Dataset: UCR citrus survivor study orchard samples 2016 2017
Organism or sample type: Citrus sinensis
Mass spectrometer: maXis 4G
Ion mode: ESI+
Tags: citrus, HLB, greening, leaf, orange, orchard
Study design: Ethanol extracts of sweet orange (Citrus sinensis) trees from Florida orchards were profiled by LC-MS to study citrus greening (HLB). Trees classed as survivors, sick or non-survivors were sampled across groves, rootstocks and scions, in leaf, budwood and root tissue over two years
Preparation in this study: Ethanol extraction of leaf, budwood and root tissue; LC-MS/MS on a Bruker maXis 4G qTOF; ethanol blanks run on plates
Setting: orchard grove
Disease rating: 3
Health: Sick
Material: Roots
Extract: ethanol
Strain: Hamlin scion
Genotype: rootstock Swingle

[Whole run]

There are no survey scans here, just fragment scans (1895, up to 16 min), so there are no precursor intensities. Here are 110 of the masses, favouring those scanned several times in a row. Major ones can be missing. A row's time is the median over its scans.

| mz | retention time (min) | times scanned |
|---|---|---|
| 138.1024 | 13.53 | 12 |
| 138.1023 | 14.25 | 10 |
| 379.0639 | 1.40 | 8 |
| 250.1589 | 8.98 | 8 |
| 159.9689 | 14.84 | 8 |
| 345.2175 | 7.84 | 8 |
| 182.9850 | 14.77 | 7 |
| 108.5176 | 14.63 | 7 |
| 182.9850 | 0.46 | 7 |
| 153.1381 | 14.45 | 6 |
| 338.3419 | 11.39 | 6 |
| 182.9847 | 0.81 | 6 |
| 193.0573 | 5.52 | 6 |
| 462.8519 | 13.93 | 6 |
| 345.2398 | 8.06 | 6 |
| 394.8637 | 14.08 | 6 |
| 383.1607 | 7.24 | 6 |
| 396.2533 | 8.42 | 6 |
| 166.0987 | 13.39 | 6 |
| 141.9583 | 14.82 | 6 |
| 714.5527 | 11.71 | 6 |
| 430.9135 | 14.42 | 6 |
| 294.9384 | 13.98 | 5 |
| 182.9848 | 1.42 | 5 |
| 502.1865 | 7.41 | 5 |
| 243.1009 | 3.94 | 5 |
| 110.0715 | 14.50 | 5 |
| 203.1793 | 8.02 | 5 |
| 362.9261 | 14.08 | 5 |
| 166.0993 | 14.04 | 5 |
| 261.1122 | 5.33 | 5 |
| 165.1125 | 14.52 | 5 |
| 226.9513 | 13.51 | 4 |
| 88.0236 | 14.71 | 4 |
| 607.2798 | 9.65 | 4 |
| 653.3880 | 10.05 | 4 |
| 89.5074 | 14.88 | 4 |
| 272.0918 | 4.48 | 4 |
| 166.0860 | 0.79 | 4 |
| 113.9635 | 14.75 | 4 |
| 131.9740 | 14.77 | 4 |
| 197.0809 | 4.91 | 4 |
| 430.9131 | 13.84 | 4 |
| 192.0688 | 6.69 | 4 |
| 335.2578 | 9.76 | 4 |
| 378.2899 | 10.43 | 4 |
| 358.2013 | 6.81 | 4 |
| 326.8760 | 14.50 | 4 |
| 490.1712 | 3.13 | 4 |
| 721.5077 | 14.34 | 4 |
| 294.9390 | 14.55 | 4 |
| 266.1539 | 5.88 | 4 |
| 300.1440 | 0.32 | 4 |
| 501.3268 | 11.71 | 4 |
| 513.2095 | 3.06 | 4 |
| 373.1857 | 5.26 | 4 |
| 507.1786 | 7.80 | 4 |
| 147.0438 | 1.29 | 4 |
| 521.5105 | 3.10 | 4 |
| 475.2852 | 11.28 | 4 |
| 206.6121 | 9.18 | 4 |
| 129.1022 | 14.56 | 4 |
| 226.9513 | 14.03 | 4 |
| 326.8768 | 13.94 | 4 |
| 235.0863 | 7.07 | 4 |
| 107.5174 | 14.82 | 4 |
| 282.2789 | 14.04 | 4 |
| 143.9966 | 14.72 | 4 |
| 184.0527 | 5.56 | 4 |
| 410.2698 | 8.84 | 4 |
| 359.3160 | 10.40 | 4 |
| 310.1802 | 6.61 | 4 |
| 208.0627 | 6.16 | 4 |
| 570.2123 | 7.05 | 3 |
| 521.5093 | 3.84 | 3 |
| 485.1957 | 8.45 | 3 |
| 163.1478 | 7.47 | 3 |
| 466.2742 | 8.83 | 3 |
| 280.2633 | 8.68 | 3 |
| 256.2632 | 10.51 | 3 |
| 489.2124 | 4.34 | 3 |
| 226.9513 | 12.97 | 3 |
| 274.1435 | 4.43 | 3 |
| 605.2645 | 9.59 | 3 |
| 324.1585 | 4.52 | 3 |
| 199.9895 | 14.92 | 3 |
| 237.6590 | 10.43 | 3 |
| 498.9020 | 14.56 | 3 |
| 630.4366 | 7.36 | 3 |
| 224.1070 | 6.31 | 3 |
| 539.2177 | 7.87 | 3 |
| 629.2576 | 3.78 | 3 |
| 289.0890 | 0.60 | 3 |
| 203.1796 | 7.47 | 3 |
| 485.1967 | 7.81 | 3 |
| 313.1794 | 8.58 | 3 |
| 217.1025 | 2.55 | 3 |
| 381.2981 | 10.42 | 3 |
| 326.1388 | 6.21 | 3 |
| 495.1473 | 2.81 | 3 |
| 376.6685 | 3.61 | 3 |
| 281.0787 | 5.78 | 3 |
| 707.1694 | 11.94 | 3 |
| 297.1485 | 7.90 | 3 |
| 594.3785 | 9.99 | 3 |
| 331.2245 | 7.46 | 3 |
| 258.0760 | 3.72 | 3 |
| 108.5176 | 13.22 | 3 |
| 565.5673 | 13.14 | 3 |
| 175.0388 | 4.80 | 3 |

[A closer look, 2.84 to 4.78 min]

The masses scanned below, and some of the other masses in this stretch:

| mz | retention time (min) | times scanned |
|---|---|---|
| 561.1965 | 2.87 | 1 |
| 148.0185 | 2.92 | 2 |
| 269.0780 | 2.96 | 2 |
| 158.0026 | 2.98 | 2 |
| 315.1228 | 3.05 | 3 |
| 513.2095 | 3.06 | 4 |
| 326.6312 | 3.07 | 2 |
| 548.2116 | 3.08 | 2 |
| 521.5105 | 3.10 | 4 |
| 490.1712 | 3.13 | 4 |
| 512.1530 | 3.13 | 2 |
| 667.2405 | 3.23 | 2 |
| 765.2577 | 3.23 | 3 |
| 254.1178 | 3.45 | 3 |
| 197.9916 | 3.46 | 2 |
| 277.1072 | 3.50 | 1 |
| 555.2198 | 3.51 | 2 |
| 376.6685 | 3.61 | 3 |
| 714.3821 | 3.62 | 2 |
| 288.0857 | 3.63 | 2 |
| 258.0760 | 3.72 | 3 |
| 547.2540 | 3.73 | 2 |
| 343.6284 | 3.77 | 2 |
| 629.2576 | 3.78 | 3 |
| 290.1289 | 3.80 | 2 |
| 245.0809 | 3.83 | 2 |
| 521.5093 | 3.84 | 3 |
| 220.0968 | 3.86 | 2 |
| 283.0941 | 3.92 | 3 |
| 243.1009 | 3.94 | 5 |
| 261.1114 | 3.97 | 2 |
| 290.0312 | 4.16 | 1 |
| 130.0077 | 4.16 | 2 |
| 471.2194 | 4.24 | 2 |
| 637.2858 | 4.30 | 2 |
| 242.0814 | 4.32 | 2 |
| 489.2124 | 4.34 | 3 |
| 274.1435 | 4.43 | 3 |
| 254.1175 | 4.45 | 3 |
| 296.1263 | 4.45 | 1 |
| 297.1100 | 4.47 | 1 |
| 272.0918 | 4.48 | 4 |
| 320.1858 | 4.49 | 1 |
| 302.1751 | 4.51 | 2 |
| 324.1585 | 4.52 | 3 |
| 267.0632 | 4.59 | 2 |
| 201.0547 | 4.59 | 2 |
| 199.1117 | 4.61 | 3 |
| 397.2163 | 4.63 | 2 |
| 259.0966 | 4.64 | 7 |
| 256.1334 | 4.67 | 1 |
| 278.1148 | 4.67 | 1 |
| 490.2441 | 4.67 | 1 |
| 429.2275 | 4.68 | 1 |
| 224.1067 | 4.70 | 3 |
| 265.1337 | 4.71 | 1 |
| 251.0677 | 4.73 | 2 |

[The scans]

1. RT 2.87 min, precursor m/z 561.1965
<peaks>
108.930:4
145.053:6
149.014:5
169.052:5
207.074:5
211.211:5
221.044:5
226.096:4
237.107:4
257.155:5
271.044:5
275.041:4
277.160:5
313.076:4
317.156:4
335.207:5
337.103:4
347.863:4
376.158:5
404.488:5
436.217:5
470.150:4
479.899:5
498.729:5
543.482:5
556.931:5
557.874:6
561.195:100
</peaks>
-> Tentative composition C26H34NaO12+. A better scan would help confirm this.

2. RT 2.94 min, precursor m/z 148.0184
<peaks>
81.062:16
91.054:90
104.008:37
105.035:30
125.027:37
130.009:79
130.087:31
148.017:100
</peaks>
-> No confident formula. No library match.

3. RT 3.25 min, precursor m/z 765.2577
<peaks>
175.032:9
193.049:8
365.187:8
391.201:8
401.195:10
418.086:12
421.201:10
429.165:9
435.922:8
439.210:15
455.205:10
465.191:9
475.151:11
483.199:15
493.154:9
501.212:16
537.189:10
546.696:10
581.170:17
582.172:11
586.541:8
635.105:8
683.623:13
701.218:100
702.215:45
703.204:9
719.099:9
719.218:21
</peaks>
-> Tentative composition C34H46NaO18+. Confidence 0.69.
Peaks:
- m/z 429.165 C25H26NaO5+
- m/z 719.218 C32H40NaO17+

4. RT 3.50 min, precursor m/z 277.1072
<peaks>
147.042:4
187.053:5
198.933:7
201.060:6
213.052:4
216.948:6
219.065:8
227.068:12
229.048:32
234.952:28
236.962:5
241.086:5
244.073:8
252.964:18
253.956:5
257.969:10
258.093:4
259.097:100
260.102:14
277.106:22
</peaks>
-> C15H17O5+; most likely C15H16O5 as [M+H]+. No structure assigned. Confidence 0.93. Class: Coumarins and derivatives.
Peaks:
- m/z 147.042 C9H7O2+
- m/z 219.065 C12H11O4+
- m/z 229.048 C13H9O4+
- m/z 241.086 C15H13O3+
- m/z 259.097 C15H15O4+
- m/z 277.106 precursor

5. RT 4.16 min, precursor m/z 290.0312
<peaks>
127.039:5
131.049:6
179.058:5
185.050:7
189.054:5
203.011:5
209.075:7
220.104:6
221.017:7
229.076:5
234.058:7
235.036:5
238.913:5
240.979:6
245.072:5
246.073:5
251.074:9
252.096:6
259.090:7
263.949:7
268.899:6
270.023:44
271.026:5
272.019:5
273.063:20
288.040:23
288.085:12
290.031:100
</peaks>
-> Neutral losses: H2O to 272.019, HF to 270.023. No confident formula. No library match.

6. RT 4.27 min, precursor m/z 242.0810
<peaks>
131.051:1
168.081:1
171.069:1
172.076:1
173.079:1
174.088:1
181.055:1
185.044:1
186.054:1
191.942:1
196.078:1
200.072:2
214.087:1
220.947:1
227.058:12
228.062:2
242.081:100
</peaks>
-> C14H12NO3+; most likely C14H11NO3 as [M+H]+. No structure assigned. Confidence 0.98. Class: Quinolines and derivatives.
Chance of each structure for C14H11NO3 [M+H]+:
- 1,3-dihydroxy-N-methylacridone, Cn1c2ccccc2c(=O)c2c(O)cc(O)cc21 0.49
- 3,8-dihydroxy-5-methylphenanthridin-6-one, Cn1c(=O)c2cc(O)ccc2c2ccc(O)cc21 0.06
- 1,3-dihydroxy-8-methyl-10H-acridin-9-one, Cc1cccc2[nH]c3cc(O)cc(O)c3c(=O)c12 0.05
- other 0.40
Peaks:
- m/z 168.081 C12H10N+
- m/z 172.076 C11H10NO+
- m/z 186.054 C11H8NO2+
- m/z 200.072 C12H10NO2+
- m/z 214.087 C13H12NO2+
- m/z 242.081 precursor

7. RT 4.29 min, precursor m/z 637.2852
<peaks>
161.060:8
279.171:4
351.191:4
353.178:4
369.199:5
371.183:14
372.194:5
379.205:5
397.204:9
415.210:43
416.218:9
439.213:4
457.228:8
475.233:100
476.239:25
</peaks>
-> C32H45O13+; most likely C32H44O13 as [M+H]+. No structure assigned. Confidence 0.90.
Peaks:
- m/z 161.060 C10H9O2+
- m/z 353.178 C15H29O9+
- m/z 371.183 C22H27O5+
- m/z 415.210 C24H31O6+
- m/z 457.228 C19H37O12+
- m/z 475.233 C26H35O8+

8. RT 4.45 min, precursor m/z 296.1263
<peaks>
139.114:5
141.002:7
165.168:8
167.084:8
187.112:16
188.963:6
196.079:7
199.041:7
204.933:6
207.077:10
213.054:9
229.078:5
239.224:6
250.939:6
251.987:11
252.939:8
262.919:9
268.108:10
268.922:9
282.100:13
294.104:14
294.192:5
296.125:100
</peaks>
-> Composition C16H19NNaO3+; not identified further. Another ion of the same compound would help confirm this.

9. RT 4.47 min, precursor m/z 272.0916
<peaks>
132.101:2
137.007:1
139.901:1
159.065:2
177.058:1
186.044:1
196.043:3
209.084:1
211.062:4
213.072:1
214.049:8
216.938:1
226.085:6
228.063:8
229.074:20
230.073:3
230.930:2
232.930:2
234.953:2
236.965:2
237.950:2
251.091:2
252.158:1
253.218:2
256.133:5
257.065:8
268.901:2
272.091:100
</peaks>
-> C15H14NO4+; most likely C15H13NO4 as [M+H]+. No structure assigned. Confidence 0.81.
Chance of each structure for C15H13NO4 [M+H]+:
- Pummeline, COc1cc(O)c2c(=O)c3ccc(O)cc3n(C)c2c1 0.10
- 1,8-dihydroxy-3-methoxy-10-methylacridin-9-one, COc1cc(O)c2c(=O)c3c(O)cccc3n(C)c2c1 0.04
- 3,6-dimethoxy-2-methyl-9H-carbazole-1,4-dione, COC1=C(C)C(=O)c2[nH]c3ccc(OC)cc3c2C1=O 0.04
- 1-hydroxy-3,5-dimethoxy-10H-acridin-9-one, COc1cc(O)c2c(=O)c3cccc(OC)c3[nH]c2c1 0.03
- 1,3-dihydroxy-5-methoxy-10-methylacridin-9-one, COc1cccc2c(=O)c3c(O)cc(O)cc3n(C)c12 0.03
- other 0.76
Peaks:
- m/z 214.049 C12H8NO3+
- m/z 226.085 C14H12NO2+
- m/z 272.091 precursor

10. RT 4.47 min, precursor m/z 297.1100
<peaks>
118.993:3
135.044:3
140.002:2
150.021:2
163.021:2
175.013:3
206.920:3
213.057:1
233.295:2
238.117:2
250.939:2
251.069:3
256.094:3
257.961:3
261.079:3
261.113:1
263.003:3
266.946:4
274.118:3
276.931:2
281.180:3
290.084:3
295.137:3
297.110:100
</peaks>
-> Composition C16H18NaO4+; not identified further. Another ion of the same compound would help confirm this.

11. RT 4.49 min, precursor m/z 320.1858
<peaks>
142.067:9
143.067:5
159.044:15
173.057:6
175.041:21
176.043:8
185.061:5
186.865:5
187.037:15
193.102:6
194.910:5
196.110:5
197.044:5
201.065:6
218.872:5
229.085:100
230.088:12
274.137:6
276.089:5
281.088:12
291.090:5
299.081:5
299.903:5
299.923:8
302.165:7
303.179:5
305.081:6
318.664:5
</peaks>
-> Tentative composition C18H26NO4+. A better scan would help confirm this. Some main peaks are unassigned, so the spectrum may be mixed.

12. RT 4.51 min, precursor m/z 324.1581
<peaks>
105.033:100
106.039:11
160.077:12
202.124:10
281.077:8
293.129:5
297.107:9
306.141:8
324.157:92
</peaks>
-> C20H22NO3+; most likely C20H21NO3 as [M+H]+. No structure assigned. A better scan would help confirm this. Confidence 0.85.
Peaks:
- m/z 105.033 C7H5O+
- m/z 160.077 C10H10NO+
- m/z 202.124 C13H16NO+
- m/z 324.157 precursor

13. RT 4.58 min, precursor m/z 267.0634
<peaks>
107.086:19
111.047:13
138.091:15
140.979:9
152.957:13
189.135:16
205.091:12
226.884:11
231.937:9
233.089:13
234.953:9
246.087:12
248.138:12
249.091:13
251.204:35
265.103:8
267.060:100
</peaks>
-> Composition C14H12NaO4+; not identified further. Another ion of the same compound would help confirm this. Some main peaks are unassigned, so the spectrum may be mixed.

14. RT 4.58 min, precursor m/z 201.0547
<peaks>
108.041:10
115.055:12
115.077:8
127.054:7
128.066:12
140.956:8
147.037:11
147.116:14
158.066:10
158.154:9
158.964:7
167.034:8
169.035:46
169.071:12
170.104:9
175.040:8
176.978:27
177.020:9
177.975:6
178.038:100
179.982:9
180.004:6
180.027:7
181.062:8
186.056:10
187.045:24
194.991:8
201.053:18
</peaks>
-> Neutral losses: C3H2O3 to 115.055. Fragments with one fitting formula: 127.054 C10H7+. No confident formula. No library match.

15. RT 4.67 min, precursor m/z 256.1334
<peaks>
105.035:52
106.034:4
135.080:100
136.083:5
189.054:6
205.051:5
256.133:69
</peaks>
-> Composition C16H18NO2+; not identified further. A better scan would help confirm this. Confidence 0.91.
Peaks:
- m/z 135.080 C9H11O+
- m/z 256.133 precursor

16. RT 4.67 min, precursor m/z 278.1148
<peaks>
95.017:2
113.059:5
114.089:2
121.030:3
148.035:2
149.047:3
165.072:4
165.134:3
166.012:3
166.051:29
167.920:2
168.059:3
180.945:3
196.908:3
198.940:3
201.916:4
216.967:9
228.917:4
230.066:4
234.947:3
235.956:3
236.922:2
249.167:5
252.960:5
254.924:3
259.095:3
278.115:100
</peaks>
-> Tentative composition C16H17NNaO2+. Another ion of the same compound would help confirm this.

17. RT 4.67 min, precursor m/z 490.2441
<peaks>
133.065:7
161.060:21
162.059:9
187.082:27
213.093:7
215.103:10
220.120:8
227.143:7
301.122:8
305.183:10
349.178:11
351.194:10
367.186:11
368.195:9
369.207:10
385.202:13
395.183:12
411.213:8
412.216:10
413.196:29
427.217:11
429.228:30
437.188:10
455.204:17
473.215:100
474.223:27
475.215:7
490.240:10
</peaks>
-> Tentative composition C26H36NO8+. Confidence 0.60. Class: Steroids and steroid derivatives.
Chance of each structure for C26H32O8 [M+NH4]+:
- CC1(C)OC2CC(=O)OCC23C1CC(O)C1(C)C3CCC2(C)C(c3ccoc3)OC(=O)C3OC321 0.44
- Isoobacunoic acid, CC1(C)OC(CC(=O)O)C2(C)C1CC(=O)C1(C)C2CCC2(C)C(c3ccoc3)OC(=O)C3OC321 0.04
- other 0.52
Peaks:
- m/z 133.065 C9H9O+
- m/z 161.060 C10H9O2+
- m/z 220.120 C9H18NO5+
- m/z 227.143 C16H19O+
- m/z 349.178 C23H25O3+
- m/z 351.194 C23H27O3+
- m/z 369.207 C23H29O4+
- m/z 385.202 C23H29O5+
- m/z 395.183 C24H27O5+
- m/z 411.213 C25H31O5+
- m/z 413.196 C24H29O6+
- m/z 429.228 C25H33O6+
- m/z 455.204 C26H31O7+
- m/z 473.215 C26H33O8+
- m/z 490.240 precursor

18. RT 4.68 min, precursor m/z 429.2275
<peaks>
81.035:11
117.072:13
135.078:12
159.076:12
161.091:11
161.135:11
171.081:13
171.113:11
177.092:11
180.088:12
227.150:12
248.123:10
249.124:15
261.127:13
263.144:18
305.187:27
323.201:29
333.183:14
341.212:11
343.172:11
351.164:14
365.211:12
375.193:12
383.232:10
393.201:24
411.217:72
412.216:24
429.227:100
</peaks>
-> Tentative composition C25H33O6+.

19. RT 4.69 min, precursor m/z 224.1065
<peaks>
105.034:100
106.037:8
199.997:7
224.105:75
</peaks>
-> Composition C15H14NO+; not identified further. A better scan would help confirm this. Confidence 0.98.
Peaks:
- m/z 105.034 C7H5O+
- m/z 224.105 precursor

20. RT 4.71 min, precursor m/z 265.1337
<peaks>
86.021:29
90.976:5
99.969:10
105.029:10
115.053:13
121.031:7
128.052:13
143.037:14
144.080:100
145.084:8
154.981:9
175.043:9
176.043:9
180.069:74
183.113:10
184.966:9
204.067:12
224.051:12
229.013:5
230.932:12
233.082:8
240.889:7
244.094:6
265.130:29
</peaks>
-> [M+H]+ of C17H16N2O; best candidate, uncertain: N-[2-(1H-indol-3-yl)ethyl]benzamide, O=C(NCCc1c[nH]c2ccccc12)c1ccccc1. Confidence 0.62. Class: Indoles and derivatives.
Chance of each structure for C17H16N2O [M+H]+:
- N-[2-(1H-indol-3-yl)ethyl]benzamide, O=C(NCCc1c[nH]c2ccccc12)c1ccccc1 0.62
- 2-[2-(1H-indol-3-yl)ethyliminomethyl]phenol, Oc1ccccc1C=NCCc1c[nH]c2ccccc12 0.05
- other 0.33
Peaks:
- m/z 115.053 C9H7+
- m/z 144.080 C10H10N+
- m/z 265.130 precursor

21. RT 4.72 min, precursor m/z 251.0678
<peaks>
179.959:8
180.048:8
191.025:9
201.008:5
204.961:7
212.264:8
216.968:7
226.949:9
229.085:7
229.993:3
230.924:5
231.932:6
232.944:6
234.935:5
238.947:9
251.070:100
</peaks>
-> Composition C14H12NaO3+; not identified further. Another ion of the same compound would help confirm this.

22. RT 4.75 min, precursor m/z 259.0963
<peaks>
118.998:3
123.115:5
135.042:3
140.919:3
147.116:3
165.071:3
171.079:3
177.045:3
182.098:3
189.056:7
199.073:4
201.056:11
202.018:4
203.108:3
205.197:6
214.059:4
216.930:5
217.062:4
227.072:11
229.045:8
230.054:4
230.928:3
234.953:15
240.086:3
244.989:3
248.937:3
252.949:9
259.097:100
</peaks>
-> Tentative composition C15H15O4+.

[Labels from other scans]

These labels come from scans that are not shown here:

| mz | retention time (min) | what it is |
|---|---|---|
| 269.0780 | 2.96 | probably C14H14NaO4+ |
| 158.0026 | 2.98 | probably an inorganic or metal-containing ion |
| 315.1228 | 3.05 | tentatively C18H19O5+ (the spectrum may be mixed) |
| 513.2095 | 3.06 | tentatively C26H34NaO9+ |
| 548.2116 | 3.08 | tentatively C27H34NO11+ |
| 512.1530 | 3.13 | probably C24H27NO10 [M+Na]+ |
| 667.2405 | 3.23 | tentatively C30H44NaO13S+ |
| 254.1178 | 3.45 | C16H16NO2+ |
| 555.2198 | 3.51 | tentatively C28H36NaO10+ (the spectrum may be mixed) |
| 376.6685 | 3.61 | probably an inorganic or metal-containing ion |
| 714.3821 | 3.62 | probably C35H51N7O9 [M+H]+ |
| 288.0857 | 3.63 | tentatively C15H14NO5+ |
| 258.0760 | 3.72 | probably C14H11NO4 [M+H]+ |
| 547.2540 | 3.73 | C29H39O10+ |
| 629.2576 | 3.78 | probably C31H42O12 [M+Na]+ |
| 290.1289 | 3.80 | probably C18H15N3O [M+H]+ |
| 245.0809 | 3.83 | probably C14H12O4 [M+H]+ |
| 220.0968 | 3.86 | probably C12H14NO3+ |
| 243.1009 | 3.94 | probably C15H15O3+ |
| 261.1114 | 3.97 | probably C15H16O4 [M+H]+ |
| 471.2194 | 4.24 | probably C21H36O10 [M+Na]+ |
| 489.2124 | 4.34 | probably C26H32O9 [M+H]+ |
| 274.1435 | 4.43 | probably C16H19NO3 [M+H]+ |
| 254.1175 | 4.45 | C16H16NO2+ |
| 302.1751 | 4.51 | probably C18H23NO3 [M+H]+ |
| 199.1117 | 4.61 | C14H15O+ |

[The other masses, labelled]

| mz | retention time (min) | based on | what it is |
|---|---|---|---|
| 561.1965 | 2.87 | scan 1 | tentatively C26H34NaO12+ |
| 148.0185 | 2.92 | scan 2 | unknown |
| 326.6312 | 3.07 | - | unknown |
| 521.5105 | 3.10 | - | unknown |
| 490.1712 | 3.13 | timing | probably [M+H]+ of the molecule that gives 512.1530 (C24H27NO10) |
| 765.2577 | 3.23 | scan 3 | tentatively C34H46NaO18+ |
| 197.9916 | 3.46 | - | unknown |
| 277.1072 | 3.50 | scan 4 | probably C15H16O5 [M+H]+ |
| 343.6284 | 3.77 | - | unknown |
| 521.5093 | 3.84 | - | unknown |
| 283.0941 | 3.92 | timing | probably [M+Na]+ of the molecule that gives 261.1114 (C15H16O4) |
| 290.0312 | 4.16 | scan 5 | unknown |
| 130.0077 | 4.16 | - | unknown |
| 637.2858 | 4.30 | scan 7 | probably C32H44O13 [M+H]+ |
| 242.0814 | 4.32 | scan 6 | probably C14H11NO3 [M+H]+ |
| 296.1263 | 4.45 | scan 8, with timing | probably [M+Na]+ of the molecule that gives 274.1435 (C16H19NO3) |
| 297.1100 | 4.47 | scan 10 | probably C16H18NaO4+ |
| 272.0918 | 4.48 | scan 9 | probably C15H13NO4 [M+H]+ |
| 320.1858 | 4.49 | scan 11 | tentatively C18H26NO4+ (the spectrum may be mixed) |
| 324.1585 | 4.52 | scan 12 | probably C20H21NO3 [M+H]+ |
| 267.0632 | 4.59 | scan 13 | probably C14H12NaO4+ (the spectrum may be mixed) |
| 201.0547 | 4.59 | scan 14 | unknown |
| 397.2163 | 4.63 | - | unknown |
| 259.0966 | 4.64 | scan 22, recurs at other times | tentatively C15H15O4+ (perhaps background, or a peak's tail) |
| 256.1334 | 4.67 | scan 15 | probably C16H18NO2+ |
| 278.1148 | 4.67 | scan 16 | tentatively C16H17NNaO2+ |
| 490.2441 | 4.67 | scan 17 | tentatively C26H36NO8+ |
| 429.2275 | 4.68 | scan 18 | tentatively C25H33O6+ |
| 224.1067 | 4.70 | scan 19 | probably C15H14NO+ |
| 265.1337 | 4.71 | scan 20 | tentatively N-[2-(1H-indol-3-yl)ethyl]benzamide, C17H16N2O [M+H]+ |
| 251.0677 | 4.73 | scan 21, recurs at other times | probably C14H12NaO3+ (perhaps background, or a peak's tail) |

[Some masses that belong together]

- At 3.13 min, 2 masses probably come from one molecule, C24H27NO10: 512.1530 [M+Na]+ and 490.1712 [M+H]+.
- At 3.97 min, 2 masses probably come from one molecule, C15H16O4: 261.1114 [M+H]+ and 283.0941 [M+Na]+.
- At 4.43 min, 2 masses probably come from one molecule, C16H19NO3: 274.1435 [M+H]+ and 296.1263 [M+Na]+.